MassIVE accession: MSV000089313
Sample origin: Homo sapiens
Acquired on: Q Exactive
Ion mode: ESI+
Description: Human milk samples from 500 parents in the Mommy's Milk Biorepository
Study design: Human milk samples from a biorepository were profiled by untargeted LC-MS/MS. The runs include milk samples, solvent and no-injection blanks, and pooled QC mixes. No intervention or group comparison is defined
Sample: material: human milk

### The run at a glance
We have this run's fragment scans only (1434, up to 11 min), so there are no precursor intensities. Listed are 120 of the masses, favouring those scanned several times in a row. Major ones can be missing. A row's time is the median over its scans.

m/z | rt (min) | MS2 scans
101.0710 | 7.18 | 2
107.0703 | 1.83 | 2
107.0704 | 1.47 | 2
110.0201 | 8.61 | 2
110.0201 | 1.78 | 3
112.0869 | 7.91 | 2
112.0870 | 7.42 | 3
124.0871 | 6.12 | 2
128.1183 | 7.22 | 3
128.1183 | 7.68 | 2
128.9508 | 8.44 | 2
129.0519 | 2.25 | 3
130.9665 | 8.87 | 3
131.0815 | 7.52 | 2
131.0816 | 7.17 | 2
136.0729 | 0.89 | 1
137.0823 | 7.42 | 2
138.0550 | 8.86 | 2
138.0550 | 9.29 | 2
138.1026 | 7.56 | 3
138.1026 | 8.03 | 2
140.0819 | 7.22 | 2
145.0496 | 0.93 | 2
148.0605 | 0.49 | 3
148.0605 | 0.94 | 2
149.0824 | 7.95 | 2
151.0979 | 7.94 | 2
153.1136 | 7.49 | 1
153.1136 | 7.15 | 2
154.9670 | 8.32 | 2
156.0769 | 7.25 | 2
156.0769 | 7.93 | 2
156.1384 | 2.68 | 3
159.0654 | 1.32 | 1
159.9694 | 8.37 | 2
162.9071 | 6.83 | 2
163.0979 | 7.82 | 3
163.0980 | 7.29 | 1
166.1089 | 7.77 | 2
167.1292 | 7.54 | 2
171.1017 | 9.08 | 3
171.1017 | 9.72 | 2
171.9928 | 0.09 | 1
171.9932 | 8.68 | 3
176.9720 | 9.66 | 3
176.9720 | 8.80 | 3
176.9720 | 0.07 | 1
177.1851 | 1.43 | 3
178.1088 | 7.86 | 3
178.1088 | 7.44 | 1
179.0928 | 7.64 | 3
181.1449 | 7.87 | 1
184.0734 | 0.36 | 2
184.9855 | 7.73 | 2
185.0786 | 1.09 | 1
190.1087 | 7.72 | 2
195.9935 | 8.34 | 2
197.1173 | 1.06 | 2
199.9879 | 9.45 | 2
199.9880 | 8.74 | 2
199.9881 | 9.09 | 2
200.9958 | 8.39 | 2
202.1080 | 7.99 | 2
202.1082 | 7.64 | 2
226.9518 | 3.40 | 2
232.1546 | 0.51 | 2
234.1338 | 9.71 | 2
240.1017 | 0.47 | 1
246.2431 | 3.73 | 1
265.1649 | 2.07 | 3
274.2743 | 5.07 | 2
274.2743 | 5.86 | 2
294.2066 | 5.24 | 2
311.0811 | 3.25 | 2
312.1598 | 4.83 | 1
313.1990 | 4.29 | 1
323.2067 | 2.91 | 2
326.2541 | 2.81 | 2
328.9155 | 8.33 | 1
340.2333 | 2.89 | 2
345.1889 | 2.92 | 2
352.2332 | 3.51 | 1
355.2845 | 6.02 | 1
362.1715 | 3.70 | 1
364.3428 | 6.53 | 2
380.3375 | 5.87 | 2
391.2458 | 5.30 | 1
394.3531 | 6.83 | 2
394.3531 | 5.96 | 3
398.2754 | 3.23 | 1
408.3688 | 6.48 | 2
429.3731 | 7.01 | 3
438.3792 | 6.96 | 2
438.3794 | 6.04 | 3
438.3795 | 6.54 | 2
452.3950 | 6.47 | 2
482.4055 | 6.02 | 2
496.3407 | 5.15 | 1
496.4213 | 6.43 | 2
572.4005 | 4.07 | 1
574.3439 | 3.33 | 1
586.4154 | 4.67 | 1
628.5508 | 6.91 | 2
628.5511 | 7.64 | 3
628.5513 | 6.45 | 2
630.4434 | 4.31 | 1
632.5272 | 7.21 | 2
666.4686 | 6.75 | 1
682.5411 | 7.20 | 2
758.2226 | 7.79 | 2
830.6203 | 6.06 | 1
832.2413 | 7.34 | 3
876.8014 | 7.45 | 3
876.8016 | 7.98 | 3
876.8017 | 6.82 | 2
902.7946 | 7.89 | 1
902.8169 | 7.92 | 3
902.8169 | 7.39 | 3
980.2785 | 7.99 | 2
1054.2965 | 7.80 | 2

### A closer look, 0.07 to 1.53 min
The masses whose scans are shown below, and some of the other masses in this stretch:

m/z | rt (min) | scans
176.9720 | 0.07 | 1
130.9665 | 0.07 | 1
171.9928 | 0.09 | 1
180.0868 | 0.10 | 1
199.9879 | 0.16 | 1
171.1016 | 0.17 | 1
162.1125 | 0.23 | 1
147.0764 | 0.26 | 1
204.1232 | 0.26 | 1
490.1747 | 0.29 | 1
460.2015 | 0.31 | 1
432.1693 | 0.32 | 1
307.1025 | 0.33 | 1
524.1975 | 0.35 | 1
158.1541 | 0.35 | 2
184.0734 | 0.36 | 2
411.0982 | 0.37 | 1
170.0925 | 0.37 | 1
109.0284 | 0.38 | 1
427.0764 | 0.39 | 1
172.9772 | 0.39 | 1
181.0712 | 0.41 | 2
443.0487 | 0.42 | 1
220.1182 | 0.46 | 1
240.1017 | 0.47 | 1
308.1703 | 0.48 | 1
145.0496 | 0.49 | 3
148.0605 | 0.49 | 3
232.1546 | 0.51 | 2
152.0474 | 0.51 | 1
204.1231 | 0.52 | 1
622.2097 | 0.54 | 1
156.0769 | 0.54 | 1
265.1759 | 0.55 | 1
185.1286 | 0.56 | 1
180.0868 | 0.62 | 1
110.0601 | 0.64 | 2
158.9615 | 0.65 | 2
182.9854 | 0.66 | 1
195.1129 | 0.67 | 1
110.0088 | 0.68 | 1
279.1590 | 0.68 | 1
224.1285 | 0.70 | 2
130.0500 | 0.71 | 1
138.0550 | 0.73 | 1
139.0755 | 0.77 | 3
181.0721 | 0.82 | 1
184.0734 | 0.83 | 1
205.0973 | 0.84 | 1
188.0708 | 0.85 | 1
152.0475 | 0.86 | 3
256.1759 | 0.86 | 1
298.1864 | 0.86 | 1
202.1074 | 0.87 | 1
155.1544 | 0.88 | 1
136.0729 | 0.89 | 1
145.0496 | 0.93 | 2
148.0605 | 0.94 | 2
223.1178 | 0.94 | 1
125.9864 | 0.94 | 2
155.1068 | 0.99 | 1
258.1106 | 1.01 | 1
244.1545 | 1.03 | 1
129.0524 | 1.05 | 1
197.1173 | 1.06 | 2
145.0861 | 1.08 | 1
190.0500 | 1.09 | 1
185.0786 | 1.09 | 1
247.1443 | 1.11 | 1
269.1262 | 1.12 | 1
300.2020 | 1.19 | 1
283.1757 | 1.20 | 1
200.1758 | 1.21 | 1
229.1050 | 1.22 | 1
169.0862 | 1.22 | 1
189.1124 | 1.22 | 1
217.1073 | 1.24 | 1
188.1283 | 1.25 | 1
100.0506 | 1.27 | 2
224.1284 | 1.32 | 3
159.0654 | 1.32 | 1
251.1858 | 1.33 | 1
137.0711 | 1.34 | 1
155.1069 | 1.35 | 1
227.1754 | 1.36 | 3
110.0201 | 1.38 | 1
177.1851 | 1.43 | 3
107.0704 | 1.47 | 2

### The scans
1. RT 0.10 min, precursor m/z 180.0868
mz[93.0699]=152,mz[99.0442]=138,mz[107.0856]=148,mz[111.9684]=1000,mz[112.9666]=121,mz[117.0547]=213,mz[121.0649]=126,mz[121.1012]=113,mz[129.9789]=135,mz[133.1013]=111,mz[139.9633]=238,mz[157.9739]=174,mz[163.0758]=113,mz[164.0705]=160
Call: C6H14NO5+; most likely C6H10O5 as [M+NH4]+. No structure assigned. Much of the strong signal is not assigned to this ion.

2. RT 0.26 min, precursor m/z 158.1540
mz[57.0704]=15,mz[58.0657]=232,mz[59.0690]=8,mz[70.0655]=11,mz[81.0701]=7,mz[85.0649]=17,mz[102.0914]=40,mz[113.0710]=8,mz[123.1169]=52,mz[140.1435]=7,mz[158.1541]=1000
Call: [M+H]+ of C9H19NO, probably 2,2,6,6-Tetramethyl-4-piperidinol, CC1(C)CC(O)CC(C)(C)N1.
Fragment ions:
158.1541 C9H20NO+ precursor
123.1169 C9H15+ (H2O + NH3 lost)
102.0914 C5H12NO+ (C4H8 lost)
85.0649 C5H9O+ (C4H11N lost)
70.0655 C4H8N+ (C5H12O lost)
58.0657 C3H8N+
57.0704 C4H9+
Candidates for C9H19NO [M+H]+, with the chance of each:
2,2,6,6-Tetramethyl-4-piperidinol, CC1(C)CC(O)CC(C)(C)N1 (77%)
something else (23%)

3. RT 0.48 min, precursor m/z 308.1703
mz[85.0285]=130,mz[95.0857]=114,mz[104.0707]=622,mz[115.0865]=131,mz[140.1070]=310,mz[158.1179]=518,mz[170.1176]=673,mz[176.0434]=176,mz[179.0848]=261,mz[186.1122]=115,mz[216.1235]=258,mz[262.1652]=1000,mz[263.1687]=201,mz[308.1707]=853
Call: Composition C13H26NO7+; not identified further.
Fragment ions:
308.1707 C13H26NO7+ precursor
262.1652 C12H24NO5+ (CH2O2 lost)
216.1235 C10H18NO4+ (C3H8O3 lost)
186.1122 C9H16NO3+
170.1176 C9H16NO2+
158.1179 C8H16NO2+
140.1070 C8H14NO+
104.0707 C4H10NO2+
95.0857 C7H11+
85.0285 C4H5O2+

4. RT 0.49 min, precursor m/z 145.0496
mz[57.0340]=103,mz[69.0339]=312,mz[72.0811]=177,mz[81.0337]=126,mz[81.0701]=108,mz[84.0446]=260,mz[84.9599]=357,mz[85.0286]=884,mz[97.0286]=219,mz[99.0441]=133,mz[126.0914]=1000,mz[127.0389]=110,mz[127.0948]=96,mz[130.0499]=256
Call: Composition C6H9O4+; not identified further.

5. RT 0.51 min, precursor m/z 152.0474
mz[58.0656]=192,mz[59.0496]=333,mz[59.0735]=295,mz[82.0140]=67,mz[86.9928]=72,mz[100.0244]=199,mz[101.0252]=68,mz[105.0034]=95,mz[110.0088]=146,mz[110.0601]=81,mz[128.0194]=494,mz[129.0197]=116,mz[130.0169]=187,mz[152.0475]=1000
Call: Composition C6H11KNO+; not identified further. This ion alone may not settle the call.

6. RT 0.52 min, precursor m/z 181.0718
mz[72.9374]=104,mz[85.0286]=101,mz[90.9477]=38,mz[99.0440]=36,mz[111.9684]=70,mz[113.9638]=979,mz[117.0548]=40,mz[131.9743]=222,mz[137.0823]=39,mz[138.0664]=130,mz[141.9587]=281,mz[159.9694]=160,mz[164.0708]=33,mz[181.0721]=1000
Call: Composition C7H9N4O2+; not identified further. Much of the strong signal is not assigned to this ion.

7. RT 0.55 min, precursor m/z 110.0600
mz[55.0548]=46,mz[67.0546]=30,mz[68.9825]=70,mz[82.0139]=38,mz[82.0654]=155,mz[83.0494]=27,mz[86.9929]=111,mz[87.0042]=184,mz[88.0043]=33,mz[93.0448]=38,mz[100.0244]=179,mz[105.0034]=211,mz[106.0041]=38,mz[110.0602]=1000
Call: Composition C6H8NO+; not identified further. A better scan would help confirm this.

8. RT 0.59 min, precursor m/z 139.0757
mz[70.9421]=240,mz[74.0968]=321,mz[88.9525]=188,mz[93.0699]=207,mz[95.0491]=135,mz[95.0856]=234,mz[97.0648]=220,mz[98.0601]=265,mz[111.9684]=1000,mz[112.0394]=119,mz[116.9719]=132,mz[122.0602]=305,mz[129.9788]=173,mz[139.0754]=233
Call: C8H11O2+; most likely C8H10O2 as [M+H]+. No structure assigned.

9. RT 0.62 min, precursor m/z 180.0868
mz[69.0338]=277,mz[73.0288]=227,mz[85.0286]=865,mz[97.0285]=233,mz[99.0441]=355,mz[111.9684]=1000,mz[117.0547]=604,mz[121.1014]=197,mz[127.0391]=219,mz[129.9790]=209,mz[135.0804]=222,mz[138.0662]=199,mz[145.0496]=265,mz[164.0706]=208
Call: C6H14NO5+; most likely C6H10O5 as [M+NH4]+. No structure assigned.
Fragment ions:
145.0496 C6H9O4+ (H2O + NH3 lost)
127.0391 C6H7O3+ (2 H2O + NH3 lost)
117.0547 C5H9O3+ (CH5NO2 lost)
99.0441 C5H7O2+
97.0285 C5H5O2+
85.0286 C4H5O2+
73.0288 C3H5O2+
69.0338 C4H5O+
Candidates for C6H10O5 [M+NH4]+, with the chance of each:
1,6-anhydro-b-glucose, OC1C2COC(O2)C(O)C1O (17%)
3,4-dihydroxy-5-methyloxolane-2-carboxylic acid, CC1OC(C(=O)O)C(O)C1O (17%)
1,5-Anhydro-fructose, O=C1COC(CO)C(O)C1O (10%)
3,6-anhydro-galactose, OC1OC2COC(C1O)C2O (7%)
3,4,5-trihydroxy-6-methyloxan-2-one, CC1OC(=O)C(O)C(O)C1O (4%)
something else (45%)

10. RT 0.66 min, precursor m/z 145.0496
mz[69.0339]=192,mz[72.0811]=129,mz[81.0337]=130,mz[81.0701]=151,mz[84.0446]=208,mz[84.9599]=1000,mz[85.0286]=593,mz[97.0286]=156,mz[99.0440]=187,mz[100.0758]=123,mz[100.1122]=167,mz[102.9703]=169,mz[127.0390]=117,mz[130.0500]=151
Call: Composition C6H9O4+; not identified further. Much of the strong signal is not assigned to this ion.

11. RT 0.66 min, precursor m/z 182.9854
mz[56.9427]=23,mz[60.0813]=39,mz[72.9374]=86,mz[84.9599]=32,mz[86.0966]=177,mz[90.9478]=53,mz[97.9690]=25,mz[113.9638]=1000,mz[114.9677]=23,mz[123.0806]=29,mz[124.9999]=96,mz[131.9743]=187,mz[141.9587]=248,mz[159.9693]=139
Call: Likely inorganic or metal-containing ion.

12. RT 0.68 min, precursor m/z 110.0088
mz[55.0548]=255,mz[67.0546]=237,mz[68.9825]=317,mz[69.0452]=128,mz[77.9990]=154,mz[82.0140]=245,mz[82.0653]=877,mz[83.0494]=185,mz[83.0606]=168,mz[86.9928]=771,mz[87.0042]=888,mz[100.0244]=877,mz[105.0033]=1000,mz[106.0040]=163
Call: Reads as magnesium adduct ion (MgC3H4NO2+).

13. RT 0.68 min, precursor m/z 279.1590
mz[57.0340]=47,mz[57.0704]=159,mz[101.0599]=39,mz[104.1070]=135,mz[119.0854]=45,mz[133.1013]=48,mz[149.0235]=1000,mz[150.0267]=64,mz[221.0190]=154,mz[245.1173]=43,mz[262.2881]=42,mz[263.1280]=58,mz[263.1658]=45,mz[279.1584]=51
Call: [M+H]+ of C16H22O4; a weak lead is Dibutyl phthalate, CCCCOC(=O)c1ccccc1C(=O)OCCCC or something close to it.
Fragment ions:
279.1584 C16H23O4+ precursor
263.1280 C15H19O4+ (CH4 lost)
245.1173 C15H17O3+
149.0235 C8H5O3+
133.1013 C10H13+
119.0854 C9H11+
57.0704 C4H9+
57.0340 C3H5O+

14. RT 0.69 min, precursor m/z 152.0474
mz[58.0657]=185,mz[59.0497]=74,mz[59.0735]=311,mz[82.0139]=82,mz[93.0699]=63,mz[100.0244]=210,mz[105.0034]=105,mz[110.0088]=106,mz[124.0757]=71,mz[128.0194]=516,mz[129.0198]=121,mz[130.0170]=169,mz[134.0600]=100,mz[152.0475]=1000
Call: Ion formula probably C6H11KNO+. This ion alone may not settle the call.

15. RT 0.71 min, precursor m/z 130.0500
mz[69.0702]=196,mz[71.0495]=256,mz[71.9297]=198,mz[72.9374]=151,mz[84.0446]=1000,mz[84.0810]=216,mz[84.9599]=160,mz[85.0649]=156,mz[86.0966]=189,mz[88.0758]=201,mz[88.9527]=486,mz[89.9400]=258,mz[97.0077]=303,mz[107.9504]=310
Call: Composition C5H8NO3+; not identified further. Much of the strong signal is not assigned to this ion.

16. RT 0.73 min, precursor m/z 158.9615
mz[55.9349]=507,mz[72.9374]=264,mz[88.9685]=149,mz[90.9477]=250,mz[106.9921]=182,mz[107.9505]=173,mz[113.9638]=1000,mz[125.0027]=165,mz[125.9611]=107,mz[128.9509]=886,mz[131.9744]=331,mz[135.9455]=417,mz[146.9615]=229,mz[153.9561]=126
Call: Likely salt cluster ion.

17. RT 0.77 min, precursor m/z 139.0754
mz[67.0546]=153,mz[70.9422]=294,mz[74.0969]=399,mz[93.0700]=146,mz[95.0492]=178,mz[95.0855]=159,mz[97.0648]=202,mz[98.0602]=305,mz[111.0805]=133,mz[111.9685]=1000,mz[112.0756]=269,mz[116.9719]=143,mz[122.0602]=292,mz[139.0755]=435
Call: C8H11O2+; most likely C8H10O2 as [M+H]+. No structure assigned.

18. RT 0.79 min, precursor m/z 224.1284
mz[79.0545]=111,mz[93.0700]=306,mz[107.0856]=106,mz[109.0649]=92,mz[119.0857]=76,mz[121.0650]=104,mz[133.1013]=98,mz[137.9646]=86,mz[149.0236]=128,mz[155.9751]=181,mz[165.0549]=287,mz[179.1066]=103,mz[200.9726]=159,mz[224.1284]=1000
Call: Ion formula probably C12H18NO3+.
Fragment ions:
224.1284 C12H18NO3+ precursor
179.1066 C11H15O2+ (CH3NO lost)
165.0549 C9H9O3+ (C3H9N lost)
133.1013 C10H13+ (C2H5NO3 lost)
121.0650 C8H9O+
119.0857 C9H11+
109.0649 C7H9O+
107.0856 C8H11+
93.0700 C7H9+
79.0545 C6H7+

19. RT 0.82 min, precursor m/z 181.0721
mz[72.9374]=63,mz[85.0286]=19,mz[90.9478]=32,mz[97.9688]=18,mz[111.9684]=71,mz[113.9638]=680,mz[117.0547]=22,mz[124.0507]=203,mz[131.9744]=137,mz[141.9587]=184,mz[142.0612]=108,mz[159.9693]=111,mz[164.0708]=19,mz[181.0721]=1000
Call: Composition C7H9N4O2+; not identified further.

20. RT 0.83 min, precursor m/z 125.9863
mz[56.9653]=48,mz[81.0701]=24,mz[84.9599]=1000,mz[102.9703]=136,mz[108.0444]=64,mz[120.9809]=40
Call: Reads as calcium adduct ion (CaC3H4NO2+).

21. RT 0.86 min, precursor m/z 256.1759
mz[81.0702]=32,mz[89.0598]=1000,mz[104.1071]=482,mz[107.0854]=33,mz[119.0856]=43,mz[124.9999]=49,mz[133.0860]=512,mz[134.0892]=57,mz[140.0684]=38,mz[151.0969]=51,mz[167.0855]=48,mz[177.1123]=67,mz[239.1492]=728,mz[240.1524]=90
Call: Composition C10H26NO6+; not identified further.
Fragment ions:
239.1492 C10H23O6+ (NH3 lost)
177.1123 C8H17O4+
151.0969 C6H15O4+
133.0860 C6H13O3+
119.0856 C9H11+
89.0598 C4H9O2+

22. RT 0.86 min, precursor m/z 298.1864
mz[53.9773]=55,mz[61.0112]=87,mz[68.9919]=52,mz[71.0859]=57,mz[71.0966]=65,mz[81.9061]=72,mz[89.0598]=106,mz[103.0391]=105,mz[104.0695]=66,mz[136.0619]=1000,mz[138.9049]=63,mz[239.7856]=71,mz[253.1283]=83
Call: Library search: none. No formula scored well. Fragments with one fitting formula: 136.0619 C5H6N5+, 89.0598 C4H9O2+, 71.0859 C5H11+. Commonly read as 136.0619 (protonated adenine), though other structures fit.

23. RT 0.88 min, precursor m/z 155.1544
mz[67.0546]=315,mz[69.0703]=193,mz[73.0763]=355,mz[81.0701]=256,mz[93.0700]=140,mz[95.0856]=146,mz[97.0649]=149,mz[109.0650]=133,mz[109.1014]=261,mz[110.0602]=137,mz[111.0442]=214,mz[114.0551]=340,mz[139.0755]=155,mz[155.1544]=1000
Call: Ion formula probably C9H19N2+.

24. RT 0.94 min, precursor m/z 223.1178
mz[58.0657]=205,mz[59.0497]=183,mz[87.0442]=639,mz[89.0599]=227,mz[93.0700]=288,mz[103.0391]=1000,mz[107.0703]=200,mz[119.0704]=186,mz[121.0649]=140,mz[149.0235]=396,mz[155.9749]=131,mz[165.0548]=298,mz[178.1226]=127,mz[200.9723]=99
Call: C9H19O6+; most likely C9H18O6 as [M+H]+. No structure assigned.
Fragment ions:
121.0649 C8H9O+
119.0704 C5H11O3+
107.0703 C4H11O3+
103.0391 C4H7O3+
93.0700 C7H9+
89.0599 C4H9O2+
87.0442 C4H7O2+
59.0497 C3H7O+

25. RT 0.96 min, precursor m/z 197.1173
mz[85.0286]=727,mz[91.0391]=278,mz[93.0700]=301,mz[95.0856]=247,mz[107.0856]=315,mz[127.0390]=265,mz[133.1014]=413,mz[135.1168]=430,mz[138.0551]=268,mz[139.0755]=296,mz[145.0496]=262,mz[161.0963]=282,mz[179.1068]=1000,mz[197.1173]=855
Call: Precursor ion composition C11H17O3+; no structure assigned.
Fragment ions:
197.1173 C11H17O3+ precursor
179.1068 C11H15O2+ (H2O lost)
161.0963 C11H13O+ (2 H2O lost)
139.0755 C8H11O2+ (C3H6O lost)
135.1168 C10H15+ (CH2O3 lost)
133.1014 C10H13+ (CH2O2 + H2O lost)
127.0390 C6H7O3+ (C5H10 lost)
107.0856 C8H11+ (C3H6O3 lost)
95.0856 C7H11+
93.0700 C7H9+
91.0391 C3H7O3+
85.0286 C4H5O2+

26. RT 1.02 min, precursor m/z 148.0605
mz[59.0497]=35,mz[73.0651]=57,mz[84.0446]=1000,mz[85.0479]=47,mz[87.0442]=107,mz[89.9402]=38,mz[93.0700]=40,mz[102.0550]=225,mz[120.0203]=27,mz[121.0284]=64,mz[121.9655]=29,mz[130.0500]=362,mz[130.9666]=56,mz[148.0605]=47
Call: Best structure, with high confidence: glutamic acid, NC(CCC(=O)O)C(=O)O (C5H9NO4, [M+H]+). Likely class: Carboxylic acids and derivatives.
Fragment ions:
148.0605 C5H10NO4+ precursor
130.0500 C5H8NO3+ (H2O lost)
102.0550 C4H8NO2+ (CH2O2 lost)
87.0442 C4H7O2+ (CH3NO2 lost)
84.0446 C4H6NO+ (CH2O2 + H2O lost)
73.0651 C4H9O+ (CHNO3 lost)
Candidates for C5H9NO4 [M+H]+, with the chance of each:
glutamic acid, NC(CCC(=O)O)C(=O)O (91%)
something else (9%)

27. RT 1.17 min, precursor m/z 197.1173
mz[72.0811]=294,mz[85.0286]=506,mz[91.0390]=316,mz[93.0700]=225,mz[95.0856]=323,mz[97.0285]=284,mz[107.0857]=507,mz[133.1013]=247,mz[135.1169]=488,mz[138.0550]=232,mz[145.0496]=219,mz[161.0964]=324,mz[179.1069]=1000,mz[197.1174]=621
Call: Precursor ion composition C11H17O3+; no structure assigned.
Fragment ions:
197.1174 C11H17O3+ precursor
179.1069 C11H15O2+ (H2O lost)
161.0964 C11H13O+ (2 H2O lost)
135.1169 C10H15+ (CH2O3 lost)
133.1013 C10H13+ (CH2O2 + H2O lost)
107.0857 C8H11+ (C3H6O3 lost)
97.0285 C5H5O2+
95.0856 C7H11+
93.0700 C7H9+
91.0390 C3H7O3+
85.0286 C4H5O2+

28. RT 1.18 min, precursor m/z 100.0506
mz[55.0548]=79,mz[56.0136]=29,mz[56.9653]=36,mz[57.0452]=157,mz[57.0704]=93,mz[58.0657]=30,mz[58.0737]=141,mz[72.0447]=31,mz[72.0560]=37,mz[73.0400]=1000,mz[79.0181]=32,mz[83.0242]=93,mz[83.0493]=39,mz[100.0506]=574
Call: C3H6N3O+; most likely C3H5N3O as [M+H]+. No structure assigned.
Fragment ions:
100.0506 C3H6N3O+ precursor
83.0242 C3H3N2O+ (NH3 lost)
73.0400 C2H5N2O+ (HCN lost)
57.0452 C2H5N2+ (HNCO lost)
Candidates for C3H5N3O [M+H]+, with the chance of each:
cyanomethylurea, N#CCNC(N)=O (13%)
5-amino-1H-imidazol-4-ol, Nc1[nH]cnc1O (7%)
N=C1OC(=N)C1N (in silico) (6%)
4-amino-1,3-dihydroimidazol-2-one, Nc1c[nH]c(=O)[nH]1 (5%)
2,5-dihydro-1H-1,3,5-triazin-6-one, O=C1NC=NCN1 (5%)
something else (64%)

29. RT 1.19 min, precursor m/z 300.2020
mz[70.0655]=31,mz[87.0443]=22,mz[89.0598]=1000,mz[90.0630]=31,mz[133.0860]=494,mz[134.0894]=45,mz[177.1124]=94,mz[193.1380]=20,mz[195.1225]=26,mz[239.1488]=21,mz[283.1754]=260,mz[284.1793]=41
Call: Best structure, with high confidence: Hexaethylene glycol, OCCOCCOCCOCCOCCOCCO (C12H26O7, [M+NH4]+).
Fragment ions:
283.1754 C12H27O7+ (NH3 lost)
133.0860 C6H13O3+ (piece *CCOCCOCCO)
89.0598 C4H9O2+ (piece *CCOCCO)
Candidates for C12H26O7 [M+NH4]+, with the chance of each:
Hexaethylene glycol, OCCOCCOCCOCCOCCOCCO (93%)
something else (7%)

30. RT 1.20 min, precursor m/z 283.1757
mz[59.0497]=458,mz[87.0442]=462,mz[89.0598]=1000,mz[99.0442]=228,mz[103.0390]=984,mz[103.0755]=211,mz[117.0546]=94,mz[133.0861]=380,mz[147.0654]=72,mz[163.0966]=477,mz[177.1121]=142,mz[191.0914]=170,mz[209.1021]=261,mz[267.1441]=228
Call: Comes out with scan 29, and together they fit one molecule, C12H26O7, as [M+NH4]+ there and [M+H]+ here. So this ion is probably C12H27O7+.
Fragment ions:
267.1441 C11H23O7+ (CH4 lost)
209.1021 C8H17O6+ (C4H10O lost)
177.1121 C8H17O4+
163.0966 C7H15O4+
147.0654 C6H11O4+
133.0861 C6H13O3+
117.0546 C5H9O3+
103.0755 C5H11O2+
103.0390 C4H7O3+
99.0442 C5H7O2+
89.0598 C4H9O2+
87.0442 C4H7O2+
59.0497 C3H7O+

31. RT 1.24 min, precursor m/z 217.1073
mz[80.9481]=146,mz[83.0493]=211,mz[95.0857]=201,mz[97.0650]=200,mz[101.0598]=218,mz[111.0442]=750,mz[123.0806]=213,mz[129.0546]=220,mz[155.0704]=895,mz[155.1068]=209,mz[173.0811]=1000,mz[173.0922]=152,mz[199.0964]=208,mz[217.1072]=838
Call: Ion formula probably C10H17O5+.
Fragment ions:
217.1072 C10H17O5+ precursor
199.0964 C10H15O4+ (H2O lost)
173.0811 C8H13O4+ (C2H4O lost)
155.1068 C9H15O2+ (CH2O3 lost)
155.0704 C8H11O3+ (C2H6O2 lost)
129.0546 C6H9O3+ (C4H8O2 lost)
123.0806 C8H11O+ (C2H6O4 lost)
111.0442 C6H7O2+
101.0598 C5H9O2+
97.0650 C6H9O+
95.0857 C7H11+
83.0493 C5H7O+

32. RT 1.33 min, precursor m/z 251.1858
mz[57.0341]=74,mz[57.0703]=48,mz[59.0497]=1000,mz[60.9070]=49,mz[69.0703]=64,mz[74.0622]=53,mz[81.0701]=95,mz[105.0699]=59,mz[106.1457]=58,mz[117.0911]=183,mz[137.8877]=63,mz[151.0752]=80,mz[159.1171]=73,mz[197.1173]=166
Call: [M+H]+ of C12H26O5; a weak lead is Tetrapropylene glycol, CC(O)COC(C)COC(C)COC(C)CO or something close to it.
Fragment ions:
117.0911 C6H13O2+
105.0699 C8H9+
81.0701 C6H9+
69.0703 C5H9+
59.0497 C3H7O+
57.0703 C4H9+
57.0341 C3H5O+
Candidates for C12H26O5 [M+H]+, with the chance of each:
Tetrapropylene glycol, CC(O)COC(C)COC(C)COC(C)CO (28%)
CC(O)COCC(C)OC(C)COCC(C)O (5%)
1-[2-[2-(2-hydroxypropoxy)propoxy]propoxy]propan-2-ol, CC(O)COCC(C)OCC(C)OCC(C)O (4%)
CC(O)COC(C)COCC(C)OCC(C)O (4%)
something else (59%)

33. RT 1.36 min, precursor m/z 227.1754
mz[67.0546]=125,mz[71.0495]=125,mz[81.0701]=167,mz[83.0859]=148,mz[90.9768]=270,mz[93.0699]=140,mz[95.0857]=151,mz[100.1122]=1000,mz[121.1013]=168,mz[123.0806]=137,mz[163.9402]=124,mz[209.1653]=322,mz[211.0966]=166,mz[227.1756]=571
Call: Ion formula probably C12H23N2O2+.
Fragment ions:
227.1756 C12H23N2O2+ precursor
209.1653 C12H21N2O+ (H2O lost)
123.0806 C8H11O+
121.1013 C9H13+
100.1122 C6H14N+
95.0857 C7H11+
93.0699 C7H9+
83.0859 C6H11+
81.0701 C6H9+
71.0495 C4H7O+
67.0546 C5H7+

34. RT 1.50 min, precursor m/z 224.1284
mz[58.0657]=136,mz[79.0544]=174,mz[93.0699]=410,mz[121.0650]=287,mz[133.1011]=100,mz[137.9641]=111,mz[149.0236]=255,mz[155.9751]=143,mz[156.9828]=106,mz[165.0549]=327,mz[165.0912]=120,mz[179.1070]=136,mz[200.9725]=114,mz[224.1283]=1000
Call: Composition C12H18NO3+; not identified further.
Fragment ions:
224.1283 C12H18NO3+ precursor
179.1070 C11H15O2+ (CH3NO lost)
165.0912 C10H13O2+ (C2H5NO lost)
165.0549 C9H9O3+ (C3H9N lost)
133.1011 C10H13+ (C2H5NO3 lost)
121.0650 C8H9O+
93.0699 C7H9+
79.0544 C6H7+

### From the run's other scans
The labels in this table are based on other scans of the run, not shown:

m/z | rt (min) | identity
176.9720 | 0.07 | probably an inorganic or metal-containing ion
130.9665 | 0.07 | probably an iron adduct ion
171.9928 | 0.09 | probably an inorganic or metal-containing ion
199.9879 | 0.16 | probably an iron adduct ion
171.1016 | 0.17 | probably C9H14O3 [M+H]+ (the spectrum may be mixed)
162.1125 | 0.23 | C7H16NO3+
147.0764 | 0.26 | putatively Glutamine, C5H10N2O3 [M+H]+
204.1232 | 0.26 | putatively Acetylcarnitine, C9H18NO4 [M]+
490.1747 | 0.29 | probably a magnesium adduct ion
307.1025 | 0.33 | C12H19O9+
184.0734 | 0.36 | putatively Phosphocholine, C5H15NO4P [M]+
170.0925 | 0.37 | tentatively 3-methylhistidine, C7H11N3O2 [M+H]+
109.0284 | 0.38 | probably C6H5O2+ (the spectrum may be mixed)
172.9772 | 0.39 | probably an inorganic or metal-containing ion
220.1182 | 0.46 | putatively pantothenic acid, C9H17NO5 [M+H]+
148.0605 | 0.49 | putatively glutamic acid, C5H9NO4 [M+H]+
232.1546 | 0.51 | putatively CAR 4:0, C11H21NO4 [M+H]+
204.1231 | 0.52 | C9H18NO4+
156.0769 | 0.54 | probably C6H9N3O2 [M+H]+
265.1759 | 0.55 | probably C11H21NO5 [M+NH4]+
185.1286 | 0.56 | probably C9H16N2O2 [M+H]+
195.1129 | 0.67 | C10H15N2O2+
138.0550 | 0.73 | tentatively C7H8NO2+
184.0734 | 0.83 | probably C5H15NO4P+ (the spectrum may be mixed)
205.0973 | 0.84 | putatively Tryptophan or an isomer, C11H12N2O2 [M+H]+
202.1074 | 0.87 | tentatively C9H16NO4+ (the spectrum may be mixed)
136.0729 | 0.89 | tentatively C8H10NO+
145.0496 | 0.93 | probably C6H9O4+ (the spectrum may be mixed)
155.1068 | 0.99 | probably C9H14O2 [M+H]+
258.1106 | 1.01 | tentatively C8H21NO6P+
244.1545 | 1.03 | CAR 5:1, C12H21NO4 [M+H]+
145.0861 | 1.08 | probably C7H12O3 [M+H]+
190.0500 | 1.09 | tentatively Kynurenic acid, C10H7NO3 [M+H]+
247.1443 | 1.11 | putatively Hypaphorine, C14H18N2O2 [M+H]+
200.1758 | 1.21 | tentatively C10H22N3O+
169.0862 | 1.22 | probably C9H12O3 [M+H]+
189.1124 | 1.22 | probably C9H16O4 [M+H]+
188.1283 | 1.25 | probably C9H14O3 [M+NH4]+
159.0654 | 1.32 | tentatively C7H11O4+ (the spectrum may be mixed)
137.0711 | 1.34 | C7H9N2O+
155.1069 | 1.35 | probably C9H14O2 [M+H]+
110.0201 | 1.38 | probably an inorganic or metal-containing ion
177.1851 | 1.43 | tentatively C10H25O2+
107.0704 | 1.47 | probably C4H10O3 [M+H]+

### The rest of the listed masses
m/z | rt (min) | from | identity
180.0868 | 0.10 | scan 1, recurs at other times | probably C6H10O5 [M+NH4]+ (the spectrum may be mixed) (perhaps background, or a peak's tail)
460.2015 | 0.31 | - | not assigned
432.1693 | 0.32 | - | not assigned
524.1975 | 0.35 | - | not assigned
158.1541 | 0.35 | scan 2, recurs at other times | likely 2,2,6,6-Tetramethyl-4-piperidinol, C9H19NO [M+H]+, usually a lab contaminant (perhaps background, or a peak's tail)
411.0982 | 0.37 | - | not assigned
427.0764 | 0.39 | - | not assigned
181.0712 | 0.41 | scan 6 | probably C7H9N4O2+ (the spectrum may be mixed)
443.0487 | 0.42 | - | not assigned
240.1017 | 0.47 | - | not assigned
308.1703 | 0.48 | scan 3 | C13H26NO7+
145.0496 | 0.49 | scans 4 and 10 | probably C6H9O4+
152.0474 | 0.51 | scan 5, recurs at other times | probably C6H11KNO+ (perhaps background, or a peak's tail)
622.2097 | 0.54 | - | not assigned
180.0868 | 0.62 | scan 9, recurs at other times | probably C6H10O5 [M+NH4]+ (perhaps background, or a peak's tail)
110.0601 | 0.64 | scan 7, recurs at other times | probably C6H8NO+ (perhaps background, or a peak's tail)
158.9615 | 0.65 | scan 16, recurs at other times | probably a salt cluster ion (perhaps background, or a peak's tail)
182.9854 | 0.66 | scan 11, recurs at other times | probably an inorganic or metal-containing ion (perhaps background, or a peak's tail)
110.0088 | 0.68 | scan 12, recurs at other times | probably a magnesium adduct ion (perhaps background, or a peak's tail)
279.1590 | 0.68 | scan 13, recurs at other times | tentatively Dibutyl phthalate or an isomer, C16H22O4 [M+H]+, usually a lab contaminant (perhaps background, or a peak's tail)
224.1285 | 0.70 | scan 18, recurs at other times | tentatively C12H18NO3+ (perhaps background, or a peak's tail)
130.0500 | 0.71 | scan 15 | probably C5H8NO3+ (the spectrum may be mixed)
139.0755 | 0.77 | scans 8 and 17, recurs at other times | probably C8H10O2 [M+H]+ (perhaps background, or a peak's tail)
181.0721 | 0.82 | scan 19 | probably C7H9N4O2+
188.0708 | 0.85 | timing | probably [M+H-NH3]+ of the molecule that gives 205.0973 (putatively Tryptophan or an isomer)
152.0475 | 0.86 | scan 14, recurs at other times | tentatively C6H11KNO+ (perhaps background, or a peak's tail)
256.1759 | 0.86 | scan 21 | C10H26NO6+
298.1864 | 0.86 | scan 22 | not assigned
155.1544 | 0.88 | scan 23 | tentatively C9H19N2+
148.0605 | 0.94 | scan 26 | glutamic acid, C5H9NO4 [M+H]+
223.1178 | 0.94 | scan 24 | probably C9H18O6 [M+H]+
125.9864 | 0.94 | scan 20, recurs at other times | probably a calcium adduct ion (perhaps background, or a peak's tail)
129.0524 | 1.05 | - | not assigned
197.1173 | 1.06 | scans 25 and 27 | C11H17O3+
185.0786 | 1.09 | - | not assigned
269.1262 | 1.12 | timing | probably [M+Na]+ of the molecule that gives 247.1443 (putatively Hypaphorine)
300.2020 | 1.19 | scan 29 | Hexaethylene glycol, C12H26O7 [M+NH4]+, usually a lab contaminant
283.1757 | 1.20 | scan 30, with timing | probably [M+H]+ of the molecule that gives 300.2020 (Hexaethylene glycol), usually a lab contaminant
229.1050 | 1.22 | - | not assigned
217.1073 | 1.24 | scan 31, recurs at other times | tentatively C10H17O5+ (perhaps background, or a peak's tail)
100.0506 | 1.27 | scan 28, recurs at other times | probably C3H5N3O [M+H]+ (perhaps background, or a peak's tail)
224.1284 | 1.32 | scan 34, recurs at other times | C12H18NO3+ (perhaps background, or a peak's tail)
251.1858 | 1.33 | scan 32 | tentatively Tetrapropylene glycol or an isomer, C12H26O5 [M+H]+, usually a lab contaminant
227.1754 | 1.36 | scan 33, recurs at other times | tentatively C12H23N2O2+ (perhaps background, or a peak's tail)

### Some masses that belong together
- At 0.84 min, 2 masses probably come from one molecule, putatively Tryptophan or an isomer (C11H12N2O2): 205.0973 [M+H]+ and 188.0708 [M+H-NH3]+.
- At 1.11 min, 2 masses probably come from one molecule, putatively Hypaphorine (C14H18N2O2): 247.1443 [M+H]+ and 269.1262 [M+Na]+.
- At 1.19 min, 2 masses probably come from one molecule, Hexaethylene glycol (C12H26O7), usually a lab contaminant: 300.2020 [M+NH4]+ and 283.1757 [M+H]+.